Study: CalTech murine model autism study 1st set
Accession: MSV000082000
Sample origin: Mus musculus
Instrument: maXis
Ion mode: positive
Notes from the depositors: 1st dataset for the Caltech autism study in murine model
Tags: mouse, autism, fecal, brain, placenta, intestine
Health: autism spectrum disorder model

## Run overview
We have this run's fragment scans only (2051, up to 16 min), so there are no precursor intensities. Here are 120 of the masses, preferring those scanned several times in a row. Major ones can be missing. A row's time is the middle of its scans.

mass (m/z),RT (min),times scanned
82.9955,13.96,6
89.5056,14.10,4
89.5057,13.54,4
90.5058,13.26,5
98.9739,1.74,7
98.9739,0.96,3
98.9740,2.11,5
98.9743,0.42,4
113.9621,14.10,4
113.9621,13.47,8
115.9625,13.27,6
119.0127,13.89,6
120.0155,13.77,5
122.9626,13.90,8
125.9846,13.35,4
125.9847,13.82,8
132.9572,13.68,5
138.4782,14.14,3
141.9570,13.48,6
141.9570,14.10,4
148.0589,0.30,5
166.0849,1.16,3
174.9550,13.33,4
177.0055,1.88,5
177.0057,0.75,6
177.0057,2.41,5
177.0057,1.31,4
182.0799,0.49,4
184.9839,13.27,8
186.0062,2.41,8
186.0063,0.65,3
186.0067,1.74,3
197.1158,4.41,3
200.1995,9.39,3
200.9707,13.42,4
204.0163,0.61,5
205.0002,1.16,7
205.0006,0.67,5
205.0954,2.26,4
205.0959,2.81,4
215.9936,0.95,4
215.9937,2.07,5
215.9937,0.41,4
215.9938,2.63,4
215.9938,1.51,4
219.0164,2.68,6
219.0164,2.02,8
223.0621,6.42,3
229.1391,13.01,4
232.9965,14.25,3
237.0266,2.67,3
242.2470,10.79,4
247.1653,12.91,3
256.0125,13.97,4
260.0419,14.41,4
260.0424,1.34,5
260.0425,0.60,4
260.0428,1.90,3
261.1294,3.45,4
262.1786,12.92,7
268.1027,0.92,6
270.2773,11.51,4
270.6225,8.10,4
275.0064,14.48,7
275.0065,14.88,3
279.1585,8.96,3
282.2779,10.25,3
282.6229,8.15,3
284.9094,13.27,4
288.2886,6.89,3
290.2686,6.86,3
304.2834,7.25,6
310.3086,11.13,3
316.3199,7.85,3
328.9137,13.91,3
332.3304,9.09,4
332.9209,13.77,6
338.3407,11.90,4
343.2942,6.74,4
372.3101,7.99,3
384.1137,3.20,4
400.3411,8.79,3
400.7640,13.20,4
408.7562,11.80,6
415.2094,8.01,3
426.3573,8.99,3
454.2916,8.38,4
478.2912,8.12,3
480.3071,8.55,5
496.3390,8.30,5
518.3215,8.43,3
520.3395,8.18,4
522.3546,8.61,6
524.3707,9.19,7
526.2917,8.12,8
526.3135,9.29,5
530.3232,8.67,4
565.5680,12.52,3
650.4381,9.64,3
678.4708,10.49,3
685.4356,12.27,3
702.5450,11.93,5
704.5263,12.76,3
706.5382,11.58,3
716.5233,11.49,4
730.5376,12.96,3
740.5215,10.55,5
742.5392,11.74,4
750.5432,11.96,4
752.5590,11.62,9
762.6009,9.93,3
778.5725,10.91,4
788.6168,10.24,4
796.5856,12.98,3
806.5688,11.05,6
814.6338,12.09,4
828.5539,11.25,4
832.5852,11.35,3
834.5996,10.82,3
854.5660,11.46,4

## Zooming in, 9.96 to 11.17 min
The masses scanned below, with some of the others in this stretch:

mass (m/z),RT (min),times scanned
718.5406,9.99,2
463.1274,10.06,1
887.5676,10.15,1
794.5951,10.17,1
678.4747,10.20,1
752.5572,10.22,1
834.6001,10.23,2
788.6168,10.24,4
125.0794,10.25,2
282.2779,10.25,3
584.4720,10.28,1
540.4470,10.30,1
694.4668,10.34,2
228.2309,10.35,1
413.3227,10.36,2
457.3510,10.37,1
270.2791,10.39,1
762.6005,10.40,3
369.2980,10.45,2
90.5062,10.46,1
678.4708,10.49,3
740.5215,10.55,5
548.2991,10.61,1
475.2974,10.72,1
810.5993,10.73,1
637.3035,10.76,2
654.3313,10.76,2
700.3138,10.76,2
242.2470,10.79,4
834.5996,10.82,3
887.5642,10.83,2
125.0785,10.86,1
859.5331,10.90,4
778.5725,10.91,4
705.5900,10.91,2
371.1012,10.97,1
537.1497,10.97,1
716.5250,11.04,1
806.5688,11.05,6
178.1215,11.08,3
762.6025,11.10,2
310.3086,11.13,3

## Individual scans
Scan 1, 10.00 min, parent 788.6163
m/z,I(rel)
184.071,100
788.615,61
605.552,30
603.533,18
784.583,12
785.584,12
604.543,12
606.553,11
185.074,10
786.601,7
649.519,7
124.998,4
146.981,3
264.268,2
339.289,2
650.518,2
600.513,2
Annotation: C44H87NO8P+; most likely C44H86NO8P as [M+H]+. No structure assigned. Confidence 0.94.
Peak assignments: 184.071 C5H15NO4P+; 603.533 C39H71O4+; 649.519 C36H74O7P+ (loss of C8H13NO); 788.615 precursor

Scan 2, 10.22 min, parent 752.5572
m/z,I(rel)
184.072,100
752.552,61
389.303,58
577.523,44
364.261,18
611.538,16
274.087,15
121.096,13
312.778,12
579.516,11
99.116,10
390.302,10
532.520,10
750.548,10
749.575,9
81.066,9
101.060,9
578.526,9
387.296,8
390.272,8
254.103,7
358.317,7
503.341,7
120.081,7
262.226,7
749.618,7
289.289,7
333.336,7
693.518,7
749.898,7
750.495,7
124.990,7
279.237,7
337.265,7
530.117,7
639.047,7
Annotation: Tentative composition C43H79NO7P+. Confidence 0.75.
Peak assignments: 99.116 C7H15+; 101.060 C5H9O2+; 120.081 C8H10N+; 184.072 C5H15NO4P+; 289.289 C21H37+; 389.303 C25H41O3+; 577.523 C40H67NO+•; 579.516 C40H67O2+; 611.538 C41H71O3+ (loss of C2H8NO4P); 693.518 C41H74O6P+ (loss of C2H5NO); 752.552 precursor

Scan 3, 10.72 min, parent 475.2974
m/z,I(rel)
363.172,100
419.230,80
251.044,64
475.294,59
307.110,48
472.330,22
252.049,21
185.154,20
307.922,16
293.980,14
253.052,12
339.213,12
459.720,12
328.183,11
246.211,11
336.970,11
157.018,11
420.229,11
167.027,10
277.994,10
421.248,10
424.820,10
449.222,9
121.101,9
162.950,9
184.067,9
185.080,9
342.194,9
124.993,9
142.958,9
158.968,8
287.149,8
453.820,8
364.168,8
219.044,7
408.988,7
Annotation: Tentative composition C28H44O4P+.

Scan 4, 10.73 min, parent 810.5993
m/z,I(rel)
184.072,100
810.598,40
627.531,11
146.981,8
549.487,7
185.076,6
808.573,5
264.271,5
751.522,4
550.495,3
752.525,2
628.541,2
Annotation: Ion formula C44H86NNaO8P+; adduct and structure open. Confidence 0.95. Likely class: Glycerophospholipids.
Peak assignments: 146.981 C2H5NaO4P+; 810.598 precursor

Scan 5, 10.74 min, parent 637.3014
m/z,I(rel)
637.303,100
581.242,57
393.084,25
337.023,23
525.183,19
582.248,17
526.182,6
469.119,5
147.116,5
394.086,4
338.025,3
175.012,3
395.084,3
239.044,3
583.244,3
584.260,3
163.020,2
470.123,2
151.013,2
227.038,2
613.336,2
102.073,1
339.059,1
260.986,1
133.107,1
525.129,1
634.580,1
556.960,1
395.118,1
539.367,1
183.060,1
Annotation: Tentative composition C33H51O8P2+. Confidence 0.58.
Ranked candidates for C33H50O8P2 [M+H]+: CC(C)(C)c1ccc(OP2(=O)OCC3(CO2)COP(=O)(Oc2ccc(C(C)(C)C)cc2C(C)(C)C)OC3)c(C(C)(C)C)c1 0.41; not listed 0.59
Peak assignments: 147.116 C11H15+; 239.044 C4H17O7P2+; 393.084 C15H23O8P2+; 581.242 C29H43O8P2+ (loss of C4H8); 582.248 C29H44O8P2+•; 637.303 precursor

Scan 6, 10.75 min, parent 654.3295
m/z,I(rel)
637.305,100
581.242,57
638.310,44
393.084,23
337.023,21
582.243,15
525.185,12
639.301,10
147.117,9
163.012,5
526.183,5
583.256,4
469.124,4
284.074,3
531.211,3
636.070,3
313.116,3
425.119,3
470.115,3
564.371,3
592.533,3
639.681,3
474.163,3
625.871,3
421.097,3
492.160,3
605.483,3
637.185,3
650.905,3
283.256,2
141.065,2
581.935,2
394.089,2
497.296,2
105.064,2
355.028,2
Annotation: Formula candidates: C40H45N3NaO4+ 0.13.

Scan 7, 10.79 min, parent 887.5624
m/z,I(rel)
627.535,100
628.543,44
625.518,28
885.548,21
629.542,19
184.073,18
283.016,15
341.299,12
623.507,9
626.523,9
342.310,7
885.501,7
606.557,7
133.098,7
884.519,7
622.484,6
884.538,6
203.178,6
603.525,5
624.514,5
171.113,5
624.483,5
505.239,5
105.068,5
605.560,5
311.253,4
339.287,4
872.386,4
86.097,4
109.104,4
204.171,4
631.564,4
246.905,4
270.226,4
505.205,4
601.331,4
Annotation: C47H84O13P+; most likely C47H83O13P as [M+H]+. No structure assigned. Confidence 0.71. Likely class: Glycerophospholipids.
Peak assignments: 203.178 C15H23+; 283.016 C15H8O4P+; 339.287 C21H39O3+; 505.239 C20H42O12P+; 623.507 C34H71O9+; 627.535 C41H71O4+; 628.543 C41H72O4+•

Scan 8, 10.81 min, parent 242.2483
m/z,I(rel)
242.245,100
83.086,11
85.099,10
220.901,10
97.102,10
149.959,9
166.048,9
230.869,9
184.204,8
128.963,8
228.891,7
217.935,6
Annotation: Tentative composition C15H32NO+.

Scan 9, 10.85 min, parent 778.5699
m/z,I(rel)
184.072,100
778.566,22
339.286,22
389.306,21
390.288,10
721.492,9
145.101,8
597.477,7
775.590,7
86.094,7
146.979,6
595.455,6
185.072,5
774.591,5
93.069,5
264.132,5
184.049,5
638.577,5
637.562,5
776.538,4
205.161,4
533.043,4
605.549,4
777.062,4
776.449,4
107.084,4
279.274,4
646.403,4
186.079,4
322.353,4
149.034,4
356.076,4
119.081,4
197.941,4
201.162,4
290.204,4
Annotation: C45H81NO7P+; most likely C45H80NO7P as [M+H]+. No structure assigned. A better scan would help confirm this. Confidence 0.72.
Peak assignments: 93.069 C7H9+; 107.084 C8H11+; 145.101 C11H13+; 184.072 C5H15NO4P+; 339.286 C21H39O3+; 605.549 C39H73O4+ (loss of C6H8NO3P); 778.566 precursor

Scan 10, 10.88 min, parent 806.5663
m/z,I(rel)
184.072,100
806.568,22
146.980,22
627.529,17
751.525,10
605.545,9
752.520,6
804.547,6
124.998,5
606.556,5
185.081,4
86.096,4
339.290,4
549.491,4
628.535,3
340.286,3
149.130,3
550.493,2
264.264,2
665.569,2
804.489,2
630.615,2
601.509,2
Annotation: C46H81NO8P+; most likely C46H80NO8P as [M+H]+. No structure assigned. Confidence 0.82.
Peak assignments: 86.096 C5H12N+; 124.998 C2H6O4P+; 184.072 C5H15NO4P+; 185.081 C9H13O4+; 605.545 C39H73O4+; 627.529 C41H71O4+ (loss of C5H10NO4P); 751.525 C43H76O8P+ (loss of C3H5N); 752.520 C42H75NO8P+ (loss of C4H6); 806.568 precursor

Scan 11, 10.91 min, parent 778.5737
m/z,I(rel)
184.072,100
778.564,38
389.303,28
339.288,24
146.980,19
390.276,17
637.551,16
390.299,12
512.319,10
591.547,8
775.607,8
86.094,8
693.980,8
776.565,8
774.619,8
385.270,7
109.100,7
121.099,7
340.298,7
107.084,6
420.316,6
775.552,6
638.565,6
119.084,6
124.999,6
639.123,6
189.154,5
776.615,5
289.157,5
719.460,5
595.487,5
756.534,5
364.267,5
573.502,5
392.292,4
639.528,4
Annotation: Tentative composition C45H81NO7P+. Confidence 0.89.
Peak assignments: 107.084 C8H11+; 109.100 C8H13+; 124.999 C2H6O4P+; 184.072 C5H15NO4P+; 289.157 C21H21O+; 339.288 C21H39O3+; 340.298 C24H38N+; 389.303 C25H41O3+; 390.299 C24H40NO3+; 778.564 precursor

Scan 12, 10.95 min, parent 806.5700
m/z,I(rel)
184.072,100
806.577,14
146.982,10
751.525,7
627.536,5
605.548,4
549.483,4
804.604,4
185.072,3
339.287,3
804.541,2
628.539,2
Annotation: C46H81NO8P+; most likely C46H80NO8P as [M+H]+. No structure assigned. Confidence 0.90.
Peak assignments: 184.072 C5H15NO4P+; 605.548 C39H73O4+; 751.525 C43H76O8P+ (loss of C3H5N)

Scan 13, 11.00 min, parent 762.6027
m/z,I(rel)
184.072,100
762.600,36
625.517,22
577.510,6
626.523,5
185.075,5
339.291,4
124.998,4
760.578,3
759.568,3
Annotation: Lipid: PC 34:0 (C42H84NO8P, [M+H]+).
Peak assignments: 184.072 C5H15NO4P+; 762.600 precursor

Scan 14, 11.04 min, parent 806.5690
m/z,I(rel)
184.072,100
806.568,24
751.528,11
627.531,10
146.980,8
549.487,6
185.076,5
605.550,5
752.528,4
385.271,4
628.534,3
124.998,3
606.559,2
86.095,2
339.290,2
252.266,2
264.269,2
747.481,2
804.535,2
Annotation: Appears at about the same time as scan 13, and together they fit one molecule, C42H84NO8P, as [M+H]+ there and [M+2Na-H]+ here. From this scan alone: C46H81NO8P+; most likely C46H80NO8P as [M+H]+. No structure assigned. Confidence 0.88. Likely class: Glycerophospholipids.
Peak assignments: 184.072 C5H15NO4P+; 549.487 C35H65O4+; 605.550 C39H73O4+; 627.531 C41H71O4+ (loss of C5H10NO4P); 751.528 C43H76O8P+ (loss of C3H5N); 806.568 precursor

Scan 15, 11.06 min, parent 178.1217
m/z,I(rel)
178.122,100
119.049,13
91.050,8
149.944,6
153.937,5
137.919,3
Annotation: Ion formula C11H16NO+; adduct and structure open.

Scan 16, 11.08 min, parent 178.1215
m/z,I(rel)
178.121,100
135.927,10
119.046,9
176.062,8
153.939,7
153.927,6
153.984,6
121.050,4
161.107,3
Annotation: Tentative composition C11H16NO+. A better scan would help confirm this.

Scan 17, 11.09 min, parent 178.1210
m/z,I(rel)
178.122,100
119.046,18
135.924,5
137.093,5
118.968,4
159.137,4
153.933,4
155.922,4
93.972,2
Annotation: Tentative composition C11H16NO+. A better scan would help confirm this.

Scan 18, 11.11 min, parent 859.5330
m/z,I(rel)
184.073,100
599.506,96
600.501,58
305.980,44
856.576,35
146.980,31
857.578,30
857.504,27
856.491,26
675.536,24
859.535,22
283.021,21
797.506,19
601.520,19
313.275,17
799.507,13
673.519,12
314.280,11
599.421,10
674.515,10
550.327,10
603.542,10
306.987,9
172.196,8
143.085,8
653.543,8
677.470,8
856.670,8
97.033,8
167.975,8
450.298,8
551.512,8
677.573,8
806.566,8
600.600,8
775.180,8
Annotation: Mass differences fit C2H4O2 to 799.507.

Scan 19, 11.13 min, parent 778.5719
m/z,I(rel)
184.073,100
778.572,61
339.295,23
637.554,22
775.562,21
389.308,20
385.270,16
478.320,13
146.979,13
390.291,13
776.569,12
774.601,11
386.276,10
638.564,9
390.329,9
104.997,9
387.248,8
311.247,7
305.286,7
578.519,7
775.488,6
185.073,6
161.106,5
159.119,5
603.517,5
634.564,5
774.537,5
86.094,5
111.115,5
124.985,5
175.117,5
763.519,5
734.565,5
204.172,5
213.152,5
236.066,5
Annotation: Tentative composition C45H81NO7P+. Confidence 0.89.
Peak assignments: 184.073 C5H15NO4P+; 204.172 C14H22N+; 236.066 C8H15NO5P+; 387.248 C17H40O7P+; 389.308 C28H39N+•; 478.320 C28H47O4P+•; 637.554 C43H73O3+ (loss of C2H8NO4P); 638.564 C39H77NO3P+ (loss of C6H4O4)

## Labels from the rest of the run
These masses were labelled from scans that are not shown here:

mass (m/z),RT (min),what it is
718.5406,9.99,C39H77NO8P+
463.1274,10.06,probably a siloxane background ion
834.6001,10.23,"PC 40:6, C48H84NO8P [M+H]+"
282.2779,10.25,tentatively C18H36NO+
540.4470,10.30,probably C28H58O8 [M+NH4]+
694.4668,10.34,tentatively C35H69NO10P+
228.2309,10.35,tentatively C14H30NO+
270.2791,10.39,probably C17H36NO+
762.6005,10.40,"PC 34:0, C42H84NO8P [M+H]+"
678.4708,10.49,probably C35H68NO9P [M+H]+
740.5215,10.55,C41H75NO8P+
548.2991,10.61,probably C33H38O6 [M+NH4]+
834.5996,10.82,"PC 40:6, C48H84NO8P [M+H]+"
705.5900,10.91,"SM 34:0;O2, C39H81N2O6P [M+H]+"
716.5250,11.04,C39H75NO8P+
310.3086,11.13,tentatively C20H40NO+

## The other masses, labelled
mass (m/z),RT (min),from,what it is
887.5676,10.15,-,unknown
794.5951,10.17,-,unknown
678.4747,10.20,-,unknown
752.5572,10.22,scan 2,tentatively C43H79NO7P+
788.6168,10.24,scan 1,probably C44H86NO8P [M+H]+
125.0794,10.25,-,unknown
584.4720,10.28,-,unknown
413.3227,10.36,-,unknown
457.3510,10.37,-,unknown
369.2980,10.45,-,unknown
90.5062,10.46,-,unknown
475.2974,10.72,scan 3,tentatively C28H44O4P+
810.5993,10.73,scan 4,C44H86NNaO8P+
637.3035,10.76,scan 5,tentatively C33H51O8P2+
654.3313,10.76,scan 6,unknown
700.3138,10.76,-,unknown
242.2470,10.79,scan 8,tentatively C15H32NO+
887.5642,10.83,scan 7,probably C47H83O13P [M+H]+
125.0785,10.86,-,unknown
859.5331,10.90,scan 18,unknown
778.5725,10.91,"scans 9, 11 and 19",probably C45H80NO7P [M+H]+
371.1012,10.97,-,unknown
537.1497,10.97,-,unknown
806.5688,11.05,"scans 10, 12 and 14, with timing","probably C46H80NO8P [M+H]+, though it may just be [M+2Na-H]+ of the molecule that gives 762.6025 (PC 34:0)"
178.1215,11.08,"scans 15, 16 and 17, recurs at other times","probably C11H16NO+ (perhaps background, or a peak's tail)"
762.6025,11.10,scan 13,"PC 34:0, C42H84NO8P [M+H]+"